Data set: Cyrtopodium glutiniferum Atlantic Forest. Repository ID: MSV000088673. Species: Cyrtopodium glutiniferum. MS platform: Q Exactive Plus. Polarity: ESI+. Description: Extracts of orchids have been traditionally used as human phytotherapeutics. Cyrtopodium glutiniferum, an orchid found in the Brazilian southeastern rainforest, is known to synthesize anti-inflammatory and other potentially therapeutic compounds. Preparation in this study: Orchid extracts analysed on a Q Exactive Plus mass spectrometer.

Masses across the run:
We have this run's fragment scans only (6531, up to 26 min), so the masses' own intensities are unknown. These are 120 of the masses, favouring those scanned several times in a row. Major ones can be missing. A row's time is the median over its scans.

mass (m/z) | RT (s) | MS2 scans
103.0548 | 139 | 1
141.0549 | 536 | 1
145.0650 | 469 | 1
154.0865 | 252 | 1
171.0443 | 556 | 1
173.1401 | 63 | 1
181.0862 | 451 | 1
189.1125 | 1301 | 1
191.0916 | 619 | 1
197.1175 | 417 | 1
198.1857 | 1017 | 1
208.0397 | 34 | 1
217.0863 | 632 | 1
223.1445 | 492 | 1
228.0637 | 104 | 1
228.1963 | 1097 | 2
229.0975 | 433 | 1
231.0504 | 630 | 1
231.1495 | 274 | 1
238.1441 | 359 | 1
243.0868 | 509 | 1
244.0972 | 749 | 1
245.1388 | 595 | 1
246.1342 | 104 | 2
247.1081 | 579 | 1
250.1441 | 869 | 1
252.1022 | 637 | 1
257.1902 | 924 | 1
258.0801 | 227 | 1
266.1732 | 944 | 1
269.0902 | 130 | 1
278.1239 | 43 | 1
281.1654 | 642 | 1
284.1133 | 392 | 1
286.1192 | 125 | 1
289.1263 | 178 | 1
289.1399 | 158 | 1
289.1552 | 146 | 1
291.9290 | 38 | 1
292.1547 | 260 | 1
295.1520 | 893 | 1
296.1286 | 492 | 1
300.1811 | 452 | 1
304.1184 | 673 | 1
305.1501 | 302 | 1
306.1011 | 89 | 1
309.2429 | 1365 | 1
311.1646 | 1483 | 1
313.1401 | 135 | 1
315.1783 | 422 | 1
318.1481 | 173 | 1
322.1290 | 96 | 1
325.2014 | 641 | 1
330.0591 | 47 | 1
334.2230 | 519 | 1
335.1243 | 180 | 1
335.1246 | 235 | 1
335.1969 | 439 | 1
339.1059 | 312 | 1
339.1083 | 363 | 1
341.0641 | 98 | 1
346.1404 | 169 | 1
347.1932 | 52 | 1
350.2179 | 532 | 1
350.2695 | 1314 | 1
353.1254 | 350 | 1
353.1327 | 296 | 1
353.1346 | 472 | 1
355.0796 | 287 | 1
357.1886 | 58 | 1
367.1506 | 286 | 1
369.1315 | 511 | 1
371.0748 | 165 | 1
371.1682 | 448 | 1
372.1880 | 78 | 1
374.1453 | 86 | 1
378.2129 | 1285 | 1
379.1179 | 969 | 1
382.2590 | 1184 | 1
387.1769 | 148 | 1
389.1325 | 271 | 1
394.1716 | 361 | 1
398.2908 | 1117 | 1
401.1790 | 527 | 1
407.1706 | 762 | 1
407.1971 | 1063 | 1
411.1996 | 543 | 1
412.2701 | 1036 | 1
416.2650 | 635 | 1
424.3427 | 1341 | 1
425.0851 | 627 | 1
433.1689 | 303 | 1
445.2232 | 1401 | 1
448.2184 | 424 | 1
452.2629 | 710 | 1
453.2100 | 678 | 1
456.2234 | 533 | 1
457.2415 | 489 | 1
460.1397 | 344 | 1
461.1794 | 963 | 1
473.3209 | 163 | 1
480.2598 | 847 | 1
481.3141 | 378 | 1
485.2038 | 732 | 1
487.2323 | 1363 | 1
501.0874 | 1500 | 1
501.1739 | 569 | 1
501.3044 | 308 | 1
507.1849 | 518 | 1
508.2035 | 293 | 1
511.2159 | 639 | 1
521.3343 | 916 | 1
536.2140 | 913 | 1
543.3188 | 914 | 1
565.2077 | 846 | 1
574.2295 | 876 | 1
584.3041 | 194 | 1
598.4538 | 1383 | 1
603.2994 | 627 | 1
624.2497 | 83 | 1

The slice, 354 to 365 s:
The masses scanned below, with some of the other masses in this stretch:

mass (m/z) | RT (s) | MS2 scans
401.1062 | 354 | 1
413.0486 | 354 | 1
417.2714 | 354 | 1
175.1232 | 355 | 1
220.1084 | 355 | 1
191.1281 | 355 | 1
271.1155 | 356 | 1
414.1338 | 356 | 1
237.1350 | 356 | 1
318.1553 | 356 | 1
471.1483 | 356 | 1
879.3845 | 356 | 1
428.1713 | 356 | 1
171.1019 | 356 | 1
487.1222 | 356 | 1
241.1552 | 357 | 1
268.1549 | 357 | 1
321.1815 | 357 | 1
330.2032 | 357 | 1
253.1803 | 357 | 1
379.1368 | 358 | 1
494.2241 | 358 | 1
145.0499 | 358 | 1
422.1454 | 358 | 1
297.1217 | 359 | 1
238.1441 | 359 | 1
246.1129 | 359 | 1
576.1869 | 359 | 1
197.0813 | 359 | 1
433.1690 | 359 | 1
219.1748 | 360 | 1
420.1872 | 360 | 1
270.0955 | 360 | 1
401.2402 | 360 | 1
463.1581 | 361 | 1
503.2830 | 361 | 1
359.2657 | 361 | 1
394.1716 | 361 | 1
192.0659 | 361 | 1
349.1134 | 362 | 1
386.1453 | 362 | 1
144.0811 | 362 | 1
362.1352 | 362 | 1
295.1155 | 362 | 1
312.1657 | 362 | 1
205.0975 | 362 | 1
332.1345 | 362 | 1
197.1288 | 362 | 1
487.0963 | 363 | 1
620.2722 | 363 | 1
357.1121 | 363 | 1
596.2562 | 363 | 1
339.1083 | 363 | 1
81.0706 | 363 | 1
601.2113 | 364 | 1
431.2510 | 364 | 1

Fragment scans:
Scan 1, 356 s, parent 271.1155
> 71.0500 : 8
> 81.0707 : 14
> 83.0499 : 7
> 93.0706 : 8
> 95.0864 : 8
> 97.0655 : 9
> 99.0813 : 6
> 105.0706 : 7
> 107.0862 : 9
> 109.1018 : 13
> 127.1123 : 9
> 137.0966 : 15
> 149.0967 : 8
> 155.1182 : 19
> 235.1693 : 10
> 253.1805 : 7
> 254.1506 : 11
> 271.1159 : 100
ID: Composition C11H20NaO6+; not identified further. Another ion of the same compound would help confirm this. Estimated probability 0.97.
Annotated peaks: 71.0500: C4H7O+; 81.0707: C6H9+ (loss of C5H11NaO6); 83.0499: C5H7O+ (loss of C6H13NaO5); 93.0706: C7H9+; 95.0864: C7H11+ (loss of C4H9NaO6); 97.0655: C6H9O+ (loss of C5H11NaO5); 99.0813: C6H11O+ (loss of C5H9NaO5); 105.0706: C8H9+; 107.0862: C8H11+; 109.1018: C8H13+ (loss of C3H7NaO6); 127.1123: C8H15O+ (loss of C3H5NaO5); 137.0966: C9H13O+; 149.0967: C10H13O+; 271.1159: C11H20NaO6+ precursor

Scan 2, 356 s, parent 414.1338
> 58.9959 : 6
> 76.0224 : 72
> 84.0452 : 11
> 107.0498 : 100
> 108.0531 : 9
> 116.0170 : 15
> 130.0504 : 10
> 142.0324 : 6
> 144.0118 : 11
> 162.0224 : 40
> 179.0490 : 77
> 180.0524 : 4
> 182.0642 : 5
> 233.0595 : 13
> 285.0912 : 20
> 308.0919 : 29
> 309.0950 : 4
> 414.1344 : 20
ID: S-(4-Hydroxybenzyl)glutathione, C17H23N3O7S, [M+H]+, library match (level 2). SMILES O=C(O)C(N)CCC(=O)NC(CSCc1ccc(O)cc1)C(=O)NCC(=O)O The spectrum does not separate it from C=CC=CC=CC(=O)NC(CCC(=O)NC(CS)C(=O)NCC(=O)O)C(=O)O.
Annotated peaks: 58.9959: C2H3S+; 76.0224: C2H6NS+; 84.0452: C4H6NO+; 107.0498: C7H7O+; 116.0170: C4H6NOS+; 130.0504: C5H8NO3+; 142.0324: C6H8NOS+; 144.0118: C5H6NO2S+; 162.0224: C5H8NO3S+; 179.0490: C5H11N2O3S+; 182.0642: C9H12NOS+; 285.0912: C12H17N2O4S+ (loss of C5H7NO3); 308.0919: C10H18N3O6S+ (loss of C7H6O); 414.1344: C17H24N3O7S+ precursor

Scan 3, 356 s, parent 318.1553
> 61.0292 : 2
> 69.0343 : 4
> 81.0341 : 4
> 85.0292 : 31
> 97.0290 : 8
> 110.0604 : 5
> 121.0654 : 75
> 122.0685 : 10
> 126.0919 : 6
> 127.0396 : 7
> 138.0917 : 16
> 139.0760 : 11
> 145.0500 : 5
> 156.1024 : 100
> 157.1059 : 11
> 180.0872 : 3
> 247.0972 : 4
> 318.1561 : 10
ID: Composition C14H24NO7+; not identified further. Estimated probability 1.00.
Annotated peaks: 85.0292: C4H5O2+; 97.0290: C5H5O2+; 110.0604: C6H8NO+; 121.0654: C8H9O+ (loss of C6H15NO6); 126.0919: C7H12NO+ (loss of C7H12O6); 127.0396: C6H7O3+ (loss of C8H17NO4); 138.0917: C8H12NO+ (loss of C6H12O6); 139.0760: C8H11O2+ (loss of C6H13NO5); 145.0500: C6H9O4+ (loss of C8H15NO3); 156.1024: C8H14NO2+ (loss of C6H10O5); 318.1561: C14H24NO7+ precursor

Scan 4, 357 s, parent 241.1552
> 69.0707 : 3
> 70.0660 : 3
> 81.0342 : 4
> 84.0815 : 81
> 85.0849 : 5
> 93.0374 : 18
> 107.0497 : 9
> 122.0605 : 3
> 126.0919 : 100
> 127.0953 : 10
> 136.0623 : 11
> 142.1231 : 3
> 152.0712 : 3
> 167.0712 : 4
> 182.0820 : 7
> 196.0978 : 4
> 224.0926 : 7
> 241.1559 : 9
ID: Composition C12H21N2O3+; not identified further. Estimated probability 0.99.
Annotated peaks: 81.0342: C5H5O+ (loss of C7H16N2O2); 84.0815: C5H10N+ (loss of C7H11NO3); 107.0497: C7H7O+ (loss of C5H14N2O2); 126.0919: C7H12NO+ (loss of C5H9NO2); 182.0820: C9H12NO3+ (loss of C3H9N); 196.0978: C10H14NO3+ (loss of C2H7N); 241.1559: C12H21N2O3+ precursor

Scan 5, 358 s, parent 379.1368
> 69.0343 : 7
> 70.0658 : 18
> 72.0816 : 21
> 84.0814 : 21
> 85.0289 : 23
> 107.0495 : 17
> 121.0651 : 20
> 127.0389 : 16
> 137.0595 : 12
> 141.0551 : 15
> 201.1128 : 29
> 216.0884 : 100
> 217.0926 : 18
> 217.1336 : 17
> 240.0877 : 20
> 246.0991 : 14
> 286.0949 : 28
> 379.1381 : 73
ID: C15H19N6O6+; most likely C15H18N6O6 as [M+H]+. No structure assigned. This scan alone may not settle the call. Estimated probability 0.85.
Chance of each structure for C15H18N6O6 [M+H]+: COC(=O)NC(C(=O)O)C(O)Cc1c(C)nc2n(C)c3nc[nH]c3c(=O)n12 (in silico) 0.18; none of these 0.82
Annotated peaks: 69.0343: C4H5O+; 70.0658: C4H8N+; 72.0816: C4H10N+; 84.0814: C5H10N+; 85.0289: C4H5O2+; 107.0495: C7H7O+; 121.0651: C8H9O+; 127.0389: C6H7O3+; 137.0595: C8H9O2+; 141.0551: C7H9O3+; 217.1336: C11H15N5+•; 240.0877: C11H14NO5+ (loss of C4H5N5O); 286.0949: C13H12N5O3+ (loss of C2H7NO3); 379.1381: C15H19N6O6+ precursor

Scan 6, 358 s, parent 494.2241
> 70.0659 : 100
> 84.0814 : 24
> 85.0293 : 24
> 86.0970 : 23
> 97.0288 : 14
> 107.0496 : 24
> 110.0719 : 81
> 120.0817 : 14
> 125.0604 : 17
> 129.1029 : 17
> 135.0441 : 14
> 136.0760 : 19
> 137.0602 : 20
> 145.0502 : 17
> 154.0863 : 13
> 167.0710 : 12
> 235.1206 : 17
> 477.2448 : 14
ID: Composition C21H36NO12+; not identified further. This scan alone may not settle the call. Estimated probability 0.93.
Annotated peaks: 85.0293: C4H5O2+; 97.0288: C5H5O2+; 107.0496: C7H7O+; 125.0604: C7H9O2+; 135.0441: C8H7O2+; 137.0602: C8H9O2+; 145.0502: C6H9O4+; 154.0863: C8H12NO2+; 167.0710: C9H11O3+; 235.1206: C13H17NO3+•

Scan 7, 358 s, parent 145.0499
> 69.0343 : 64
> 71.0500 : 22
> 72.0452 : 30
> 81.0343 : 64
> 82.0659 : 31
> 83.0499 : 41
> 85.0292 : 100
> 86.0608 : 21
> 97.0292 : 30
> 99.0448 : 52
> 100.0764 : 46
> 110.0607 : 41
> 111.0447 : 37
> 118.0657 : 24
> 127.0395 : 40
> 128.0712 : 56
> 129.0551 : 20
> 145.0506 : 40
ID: Composition C6H9O4+; not identified further. May be an in-source fragment. Estimated probability 0.99.
Annotated peaks: 69.0343: C4H5O+ (loss of C2H4O3); 71.0500: C4H7O+ (loss of C2H2O3); 81.0343: C5H5O+ (loss of CH2O2 + H2O); 83.0499: C5H7O+ (loss of CH2O3); 85.0292: C4H5O2+ (loss of C2H4O2); 97.0292: C5H5O2+ (loss of CH4O2); 99.0448: C5H7O2+ (loss of CH2O2); 127.0395: C6H7O3+ (loss of H2O); 145.0506: C6H9O4+ precursor

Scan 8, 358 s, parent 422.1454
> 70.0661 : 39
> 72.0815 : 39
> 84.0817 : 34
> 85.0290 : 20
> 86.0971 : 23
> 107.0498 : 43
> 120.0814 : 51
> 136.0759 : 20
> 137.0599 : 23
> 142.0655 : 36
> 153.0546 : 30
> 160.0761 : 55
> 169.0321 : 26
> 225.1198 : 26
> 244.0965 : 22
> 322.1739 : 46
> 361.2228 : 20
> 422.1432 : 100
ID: Small ions: 160.0761 C10H10NO+, 142.0655 C10H8N+, 136.0759 C8H10NO+, 120.0814 C8H10N+, 107.0498 C7H7O+, 86.0971 C5H12N+, 85.0290 C4H5O2+, 72.0815 C4H10N+. Possible markers: 136.0759 (tyrosine immonium), 120.0814 (phenylalanine immonium), 86.0971 (leucine or isoleucine immonium). Formula: undetermined. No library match.

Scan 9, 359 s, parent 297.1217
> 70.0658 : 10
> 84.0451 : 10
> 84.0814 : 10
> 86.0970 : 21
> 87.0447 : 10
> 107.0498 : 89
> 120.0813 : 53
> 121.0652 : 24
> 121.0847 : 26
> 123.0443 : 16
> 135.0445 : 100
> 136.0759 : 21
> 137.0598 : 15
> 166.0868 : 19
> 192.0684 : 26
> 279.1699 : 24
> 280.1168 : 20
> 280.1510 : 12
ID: Ion formula probably C15H18N2NaO3+. Another ion of the same compound would help confirm this. Estimated probability 0.68.
Annotated peaks: 70.0658: C4H8N+; 84.0451: C4H6NO+; 84.0814: C5H10N+; 86.0970: C5H12N+; 87.0447: C4H7O2+; 107.0498: C7H7O+ (loss of C8H11N2NaO2); 120.0813: C8H10N+ (loss of C7H8NNaO3); 121.0652: C8H9O+ (loss of C7H9N2NaO2); 123.0443: C7H7O2+ (loss of C8H11N2NaO); 135.0445: C8H7O2+ (loss of C7H11N2NaO); 136.0759: C8H10NO+ (loss of C7H8NNaO2); 137.0598: C8H9O2+ (loss of C7H9N2NaO); 166.0868: C9H12NO2+ (loss of C6H6NNaO); 192.0684: C13H8N2+•

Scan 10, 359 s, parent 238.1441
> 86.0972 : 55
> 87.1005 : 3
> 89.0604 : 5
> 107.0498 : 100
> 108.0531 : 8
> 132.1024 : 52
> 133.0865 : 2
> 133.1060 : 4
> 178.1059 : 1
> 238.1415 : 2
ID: C13H20NO3+; most likely C13H19NO3 as [M+H]+. No structure assigned. Estimated probability 0.99.
Annotated peaks: 86.0972: C5H12N+ (loss of C8H8O3); 107.0498: C7H7O+ (loss of C6H13NO2); 132.1024: C6H14NO2+ (loss of C7H6O)

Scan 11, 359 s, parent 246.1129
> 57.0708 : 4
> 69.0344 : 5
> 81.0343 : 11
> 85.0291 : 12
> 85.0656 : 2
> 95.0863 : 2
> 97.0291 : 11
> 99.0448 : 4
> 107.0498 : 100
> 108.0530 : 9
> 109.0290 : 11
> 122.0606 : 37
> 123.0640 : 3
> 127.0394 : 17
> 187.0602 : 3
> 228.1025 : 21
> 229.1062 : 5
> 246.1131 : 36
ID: Composition C14H16NO3+; not identified further. Estimated probability 1.00.
Annotated peaks: 69.0344: C4H5O+ (loss of C10H11NO2); 81.0343: C5H5O+ (loss of C9H11NO2); 85.0291: C4H5O2+ (loss of C10H11NO); 97.0291: C5H5O2+ (loss of C9H11NO); 107.0498: C7H7O+ (loss of C7H9NO2); 109.0290: C6H5O2+ (loss of C8H11NO); 122.0606: C7H8NO+ (loss of C7H8O2); 127.0394: C6H7O3+ (loss of C8H9N); 228.1025: C14H14NO2+ (loss of H2O); 246.1131: C14H16NO3+ precursor

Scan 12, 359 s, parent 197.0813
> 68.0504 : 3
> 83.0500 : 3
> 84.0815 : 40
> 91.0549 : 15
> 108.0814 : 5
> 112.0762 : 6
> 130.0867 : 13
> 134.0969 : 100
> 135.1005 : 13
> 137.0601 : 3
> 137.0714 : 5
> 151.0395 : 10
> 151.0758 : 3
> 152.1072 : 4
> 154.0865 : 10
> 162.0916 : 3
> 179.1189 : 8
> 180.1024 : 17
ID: Neutral losses: C2H6O to 151.0395. Small ions: 151.0395 C8H7O3+, 134.0969 C9H12N+, 91.0549 C7H7+. Formula: undetermined. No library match.

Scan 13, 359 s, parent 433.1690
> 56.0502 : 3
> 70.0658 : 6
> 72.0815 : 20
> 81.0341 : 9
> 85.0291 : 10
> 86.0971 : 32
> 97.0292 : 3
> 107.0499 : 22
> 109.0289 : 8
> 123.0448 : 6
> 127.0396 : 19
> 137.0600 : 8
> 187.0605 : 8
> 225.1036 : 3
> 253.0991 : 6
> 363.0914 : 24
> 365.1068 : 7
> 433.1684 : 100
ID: Neutral losses: C5H8 to 365.1068. Small ions: 127.0396 C6H7O3+, 123.0448 C7H7O2+, 109.0289 C6H5O2+, 107.0499 C7H7O+, 97.0292 C5H5O2+, 86.0971 C5H12N+, 85.0291 C4H5O2+, 81.0341 C5H5O+, 72.0815 C4H10N+, 70.0658 C4H8N+, 56.0502 C3H6N+. Possible markers: 86.0971 (leucine or isoleucine immonium), 70.0658 (proline immonium). Formula: undetermined. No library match.

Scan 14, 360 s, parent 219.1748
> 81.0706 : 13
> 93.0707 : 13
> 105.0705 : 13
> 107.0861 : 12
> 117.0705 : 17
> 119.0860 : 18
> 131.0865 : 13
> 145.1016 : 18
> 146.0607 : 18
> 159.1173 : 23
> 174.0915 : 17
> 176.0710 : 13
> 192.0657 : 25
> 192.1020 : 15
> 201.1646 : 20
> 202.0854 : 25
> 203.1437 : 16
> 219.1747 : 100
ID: Composition C15H23O+; not identified further. Estimated probability 0.99.
Annotated peaks: 81.0706: C6H9+ (loss of C9H14O); 93.0707: C7H9+ (loss of C8H14O); 105.0705: C8H9+ (loss of C7H14O); 107.0861: C8H11+ (loss of C7H12O); 117.0705: C9H9+ (loss of C6H14O); 119.0860: C9H11+ (loss of C6H12O); 131.0865: C10H11+ (loss of C5H12O); 145.1016: C11H13+ (loss of C4H10O); 159.1173: C12H15+ (loss of C3H8O); 201.1646: C15H21+ (loss of H2O); 203.1437: C14H19O+ (loss of CH4); 219.1747: C15H23O+ precursor

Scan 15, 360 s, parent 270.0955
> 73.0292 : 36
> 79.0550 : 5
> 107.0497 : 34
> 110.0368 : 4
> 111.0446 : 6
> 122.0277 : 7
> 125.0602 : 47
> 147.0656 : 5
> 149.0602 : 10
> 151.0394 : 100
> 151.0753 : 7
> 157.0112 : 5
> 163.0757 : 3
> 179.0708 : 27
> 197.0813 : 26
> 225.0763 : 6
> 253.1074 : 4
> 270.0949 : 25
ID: Ion formula probably C10H17NNaO6+. Another ion of the same compound would help confirm this. Estimated probability 0.78.
Annotated peaks: 73.0292: C3H5O2+ (loss of C7H12NNaO4); 79.0550: C6H7+ (loss of C4H10NNaO6); 107.0497: C7H7O+; 111.0446: C6H7O2+ (loss of C4H10NNaO4); 125.0602: C7H9O2+ (loss of C3H8NNaO4); 147.0656: C6H11O4+ (loss of C4H6NNaO2); 149.0602: C9H9O2+; 151.0394: C8H7O3+; 151.0753: C9H11O2+; 157.0112: C4H6NaO5+ (loss of C6H11NO); 179.0708: C10H11O3+; 197.0813: C10H13O4+; 270.0949: C10H17NNaO6+ precursor

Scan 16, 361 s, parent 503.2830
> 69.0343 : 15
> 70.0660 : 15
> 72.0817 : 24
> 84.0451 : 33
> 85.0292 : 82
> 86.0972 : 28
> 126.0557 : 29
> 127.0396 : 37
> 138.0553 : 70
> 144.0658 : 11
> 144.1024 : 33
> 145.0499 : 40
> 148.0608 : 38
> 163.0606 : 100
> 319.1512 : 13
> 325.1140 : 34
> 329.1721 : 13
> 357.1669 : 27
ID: Small ions: 144.1024 C7H14NO2+, 144.0658 C6H10NO3+, 138.0553 C7H8NO2+, 127.0396 C6H7O3+, 126.0557 C6H8NO2+, 86.0972 C5H12N+, 85.0292 C4H5O2+, 84.0451 C4H6NO+. Possible markers: 86.0972 (leucine or isoleucine immonium), 84.0451 (glutamate or glutamine fragment). Formula: undetermined. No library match.

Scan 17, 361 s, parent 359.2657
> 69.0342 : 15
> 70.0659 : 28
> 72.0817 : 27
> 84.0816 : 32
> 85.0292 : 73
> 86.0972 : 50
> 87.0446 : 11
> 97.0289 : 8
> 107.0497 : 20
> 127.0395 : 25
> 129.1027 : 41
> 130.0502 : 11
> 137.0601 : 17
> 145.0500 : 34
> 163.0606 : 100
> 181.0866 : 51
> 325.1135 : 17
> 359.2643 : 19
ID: Small ions: 145.0500 C6H9O4+, 130.0502 C5H8NO3+, 129.1027 C6H13N2O+, 127.0395 C6H7O3+, 107.0497 C7H7O+, 97.0289 C5H5O2+, 87.0446 C4H7O2+, 86.0972 C5H12N+, 85.0292 C4H5O2+, 84.0816 C5H10N+, 70.0659 C4H8N+, 69.0342 C4H5O+. Possible markers: 86.0972 (leucine or isoleucine immonium), 84.0816 (lysine or pipecolate immonium), 70.0659 (proline immonium). Formula: undetermined. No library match.

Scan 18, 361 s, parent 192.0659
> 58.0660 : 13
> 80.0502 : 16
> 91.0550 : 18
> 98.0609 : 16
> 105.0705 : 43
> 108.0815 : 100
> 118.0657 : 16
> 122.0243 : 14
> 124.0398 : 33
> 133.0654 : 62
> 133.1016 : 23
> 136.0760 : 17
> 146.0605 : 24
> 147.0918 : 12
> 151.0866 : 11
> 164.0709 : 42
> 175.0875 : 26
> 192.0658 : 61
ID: Composition C10H10NO3+; not identified further. Estimated probability 0.95.
Annotated peaks: 80.0502: C5H6N+ (loss of C5H4O3); 91.0550: C7H7+ (loss of C3H3NO3); 105.0705: C8H9+ (loss of C2HNO3); 108.0815: C7H10N+ (loss of C3O3); 118.0657: C8H8N+ (loss of C2H2O3); 122.0243: C6H4NO2+ (loss of C4H6O); 124.0398: C6H6NO2+ (loss of C4H4O); 133.0654: C9H9O+ (loss of CHNO2); 136.0760: C8H10NO+ (loss of C2O2); 146.0605: C9H8NO+ (loss of CH2O2); 164.0709: C9H10NO2+ (loss of CO); 192.0658: C10H10NO3+ precursor

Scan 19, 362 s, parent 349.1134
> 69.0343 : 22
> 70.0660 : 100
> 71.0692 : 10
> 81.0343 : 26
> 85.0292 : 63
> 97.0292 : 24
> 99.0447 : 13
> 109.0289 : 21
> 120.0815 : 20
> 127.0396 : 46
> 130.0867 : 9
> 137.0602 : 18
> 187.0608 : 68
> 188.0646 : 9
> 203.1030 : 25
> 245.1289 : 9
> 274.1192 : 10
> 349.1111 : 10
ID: Neutral losses: C6H10O5 to 187.0608. Small ions: 130.0867 C6H12NO2+, 127.0396 C6H7O3+, 120.0815 C8H10N+, 109.0289 C6H5O2+, 99.0447 C5H7O2+, 97.0292 C5H5O2+, 85.0292 C4H5O2+, 81.0343 C5H5O+, 69.0343 C4H5O+. Possible markers: 120.0815 (phenylalanine immonium). Formula: undetermined. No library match.

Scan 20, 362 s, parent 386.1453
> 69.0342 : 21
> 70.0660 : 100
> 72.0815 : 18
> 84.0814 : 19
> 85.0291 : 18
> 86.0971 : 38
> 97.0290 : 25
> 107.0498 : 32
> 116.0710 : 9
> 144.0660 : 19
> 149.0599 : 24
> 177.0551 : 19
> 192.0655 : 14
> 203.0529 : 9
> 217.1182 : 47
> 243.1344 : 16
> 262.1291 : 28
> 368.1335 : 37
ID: C17H24NO9+; most likely C17H23NO9 as [M+H]+. No structure assigned. Estimated probability 0.83.
Annotated peaks: 69.0342: C4H5O+; 70.0660: C4H8N+; 72.0815: C4H10N+; 84.0814: C5H10N+; 85.0291: C4H5O2+; 86.0971: C5H12N+; 97.0290: C5H5O2+; 107.0498: C7H7O+; 116.0710: C5H10NO2+; 144.0660: C6H10NO3+; 149.0599: C9H9O2+; 177.0551: C10H9O3+; 192.0655: C10H10NO3+ (loss of C7H14O6); 262.1291: C11H20NO6+ (loss of C6H4O3)

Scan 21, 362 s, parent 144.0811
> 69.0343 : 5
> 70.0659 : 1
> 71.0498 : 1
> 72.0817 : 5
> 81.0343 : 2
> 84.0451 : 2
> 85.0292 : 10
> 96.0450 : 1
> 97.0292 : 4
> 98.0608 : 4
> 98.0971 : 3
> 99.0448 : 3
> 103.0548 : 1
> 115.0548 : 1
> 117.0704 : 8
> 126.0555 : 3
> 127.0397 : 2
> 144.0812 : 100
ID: Ion formula probably C10H10N+. This spectrum alone may not be enough to confirm it.

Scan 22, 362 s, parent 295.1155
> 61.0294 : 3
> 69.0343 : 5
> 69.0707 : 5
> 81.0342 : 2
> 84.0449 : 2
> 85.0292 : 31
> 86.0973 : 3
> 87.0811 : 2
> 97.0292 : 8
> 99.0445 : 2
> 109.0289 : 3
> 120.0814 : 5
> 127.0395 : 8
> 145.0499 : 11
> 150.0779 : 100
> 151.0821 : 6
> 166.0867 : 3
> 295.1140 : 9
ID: Ion formula probably C13H20NaO6+. This spectrum alone may not be enough to confirm it. Some main peaks are unassigned, so the spectrum may be mixed.

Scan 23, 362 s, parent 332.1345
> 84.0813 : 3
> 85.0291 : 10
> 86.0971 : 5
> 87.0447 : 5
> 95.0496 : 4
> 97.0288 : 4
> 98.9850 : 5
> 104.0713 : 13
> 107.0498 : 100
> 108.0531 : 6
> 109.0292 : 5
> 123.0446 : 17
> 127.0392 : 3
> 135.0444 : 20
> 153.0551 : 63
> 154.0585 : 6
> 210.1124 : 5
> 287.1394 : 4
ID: C14H22NO8+; most likely C14H18O8 as [M+NH4]+. No structure assigned. Estimated probability 0.98.
Annotated peaks: 85.0291: C4H5O2+; 87.0447: C4H7O2+; 107.0498: C7H7O+; 109.0292: C6H5O2+; 123.0446: C7H7O2+; 135.0444: C8H7O2+ (loss of C6H15NO6); 153.0551: C8H9O3+ (loss of C6H13NO5)

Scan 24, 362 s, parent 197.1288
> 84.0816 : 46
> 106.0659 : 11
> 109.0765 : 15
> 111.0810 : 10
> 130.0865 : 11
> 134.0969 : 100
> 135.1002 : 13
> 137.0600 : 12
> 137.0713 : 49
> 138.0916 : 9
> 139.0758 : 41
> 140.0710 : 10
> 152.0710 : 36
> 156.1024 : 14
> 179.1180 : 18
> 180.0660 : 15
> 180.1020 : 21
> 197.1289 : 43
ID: Composition C10H17N2O2+; not identified further. Estimated probability 1.00.
Annotated peaks: 84.0816: C5H10N+ (loss of C5H7NO2); 106.0659: C7H8N+ (loss of C3H9NO2); 109.0765: C6H9N2+ (loss of C4H8O2); 111.0810: C7H11O+ (loss of C3H6N2O); 130.0865: C6H12NO2+ (loss of C4H5N); 134.0969: C9H12N+ (loss of CH5NO2); 137.0600: C8H9O2+ (loss of C2H8N2); 137.0713: C7H9N2O+ (loss of C3H8O); 138.0916: C8H12NO+ (loss of C2H5NO); 139.0758: C8H11O2+ (loss of C2H6N2); 140.0710: C7H10NO2+ (loss of C3H7N); 152.0710: C8H10NO2+ (loss of C2H7N); 156.1024: C8H14NO2+ (loss of C2H3N); 179.1180: C10H15N2O+ (loss of H2O); 180.1020: C10H14NO2+ (loss of NH3); 197.1289: C10H17N2O2+ precursor

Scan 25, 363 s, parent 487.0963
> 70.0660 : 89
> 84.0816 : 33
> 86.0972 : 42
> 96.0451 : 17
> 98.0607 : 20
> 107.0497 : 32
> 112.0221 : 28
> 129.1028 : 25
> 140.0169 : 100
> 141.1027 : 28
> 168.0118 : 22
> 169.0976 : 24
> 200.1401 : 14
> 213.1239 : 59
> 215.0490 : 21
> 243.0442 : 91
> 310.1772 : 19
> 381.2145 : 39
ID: Small ions: 169.0976 C8H13N2O2+, 141.1027 C7H13N2O+, 129.1028 C6H13N2O+, 107.0497 C7H7O+, 98.0607 C5H8NO+, 96.0451 C5H6NO+, 86.0972 C5H12N+, 84.0816 C5H10N+. Possible markers: 86.0972 (leucine or isoleucine immonium), 84.0816 (lysine or pipecolate immonium). Formula: undetermined. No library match.

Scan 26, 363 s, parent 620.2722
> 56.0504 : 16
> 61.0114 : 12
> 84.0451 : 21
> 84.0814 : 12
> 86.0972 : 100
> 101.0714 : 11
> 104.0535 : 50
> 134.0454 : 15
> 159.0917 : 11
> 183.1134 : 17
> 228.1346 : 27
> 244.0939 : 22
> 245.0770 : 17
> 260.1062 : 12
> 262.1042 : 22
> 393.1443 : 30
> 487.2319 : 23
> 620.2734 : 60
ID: Small ions: 101.0714 C4H9N2O+, 86.0972 C5H12N+, 84.0814 C5H10N+, 84.0451 C4H6NO+. Possible markers: 86.0972 (leucine or isoleucine immonium), 84.0451 (glutamate or glutamine fragment). Formula: undetermined. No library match.

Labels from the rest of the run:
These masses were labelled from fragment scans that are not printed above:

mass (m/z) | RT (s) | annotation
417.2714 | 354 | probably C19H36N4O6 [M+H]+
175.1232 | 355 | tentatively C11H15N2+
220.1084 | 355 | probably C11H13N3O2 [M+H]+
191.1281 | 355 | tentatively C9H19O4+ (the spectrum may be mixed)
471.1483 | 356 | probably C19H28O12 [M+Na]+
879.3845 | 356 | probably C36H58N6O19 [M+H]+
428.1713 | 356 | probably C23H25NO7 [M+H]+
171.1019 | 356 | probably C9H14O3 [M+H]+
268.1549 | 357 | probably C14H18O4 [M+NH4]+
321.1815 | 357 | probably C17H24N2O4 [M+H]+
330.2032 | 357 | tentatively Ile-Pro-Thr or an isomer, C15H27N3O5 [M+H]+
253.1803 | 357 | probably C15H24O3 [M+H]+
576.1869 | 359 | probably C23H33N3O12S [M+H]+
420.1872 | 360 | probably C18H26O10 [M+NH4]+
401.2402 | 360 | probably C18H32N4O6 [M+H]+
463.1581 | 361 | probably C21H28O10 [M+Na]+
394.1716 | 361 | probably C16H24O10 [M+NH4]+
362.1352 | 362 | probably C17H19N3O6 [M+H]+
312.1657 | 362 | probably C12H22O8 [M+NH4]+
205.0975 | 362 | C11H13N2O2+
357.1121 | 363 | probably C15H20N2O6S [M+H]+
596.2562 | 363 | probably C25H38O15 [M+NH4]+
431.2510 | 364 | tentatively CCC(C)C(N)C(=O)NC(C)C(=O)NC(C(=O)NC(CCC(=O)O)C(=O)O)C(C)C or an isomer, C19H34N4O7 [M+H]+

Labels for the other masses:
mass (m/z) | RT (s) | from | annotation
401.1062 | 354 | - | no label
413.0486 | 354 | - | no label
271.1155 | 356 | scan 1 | probably C11H20NaO6+
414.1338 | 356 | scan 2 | putatively S-(4-Hydroxybenzyl)glutathione or an isomer, C17H23N3O7S [M+H]+
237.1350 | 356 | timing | probably [M+NH4]+ of the molecule that gives 220.1084 (C11H13N3O2)
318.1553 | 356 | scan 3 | C14H24NO7+
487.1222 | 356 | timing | probably [M+K]+ of the molecule that gives 471.1483 (C19H28O12)
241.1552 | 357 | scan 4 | C12H21N2O3+
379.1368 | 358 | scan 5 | probably C15H18N6O6 [M+H]+
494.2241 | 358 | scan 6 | probably C21H36NO12+
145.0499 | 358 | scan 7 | C6H9O4+
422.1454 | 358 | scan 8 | no label
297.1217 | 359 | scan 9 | tentatively C15H18N2NaO3+
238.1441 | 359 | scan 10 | probably C13H19NO3 [M+H]+
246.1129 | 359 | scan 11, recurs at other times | C14H16NO3+ (perhaps background, or a peak's tail)
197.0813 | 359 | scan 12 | no label
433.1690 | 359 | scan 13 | no label
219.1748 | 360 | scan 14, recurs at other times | C15H23O+ (perhaps background, or a peak's tail)
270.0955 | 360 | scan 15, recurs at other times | tentatively C10H17NNaO6+ (perhaps background, or a peak's tail)
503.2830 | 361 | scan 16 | no label
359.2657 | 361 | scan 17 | no label
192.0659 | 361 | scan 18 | C10H10NO3+
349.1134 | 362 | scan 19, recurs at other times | no label (perhaps background, or a peak's tail)
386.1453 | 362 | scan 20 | probably C17H23NO9 [M+H]+
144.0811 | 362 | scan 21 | tentatively C10H10N+
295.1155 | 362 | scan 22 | tentatively C13H20NaO6+ (the spectrum may be mixed)
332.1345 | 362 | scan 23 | probably C14H18O8 [M+NH4]+
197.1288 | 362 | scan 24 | C10H17N2O2+
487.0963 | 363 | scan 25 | no label
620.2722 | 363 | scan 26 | no label
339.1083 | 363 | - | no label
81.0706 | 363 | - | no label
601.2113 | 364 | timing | probably [M+Na]+ of the molecule that gives 596.2562 (C25H38O15)

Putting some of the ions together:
- At 355 s, 2 masses probably come from one molecule, C11H13N3O2: 220.1084 [M+H]+ and 237.1350 [M+NH4]+.
- At 356 s, 2 masses probably come from one molecule, C19H28O12: 471.1483 [M+Na]+ and 487.1222 [M+K]+.
- At 363 s, 2 masses probably come from one molecule, C25H38O15: 596.2562 [M+NH4]+ and 601.2113 [M+Na]+.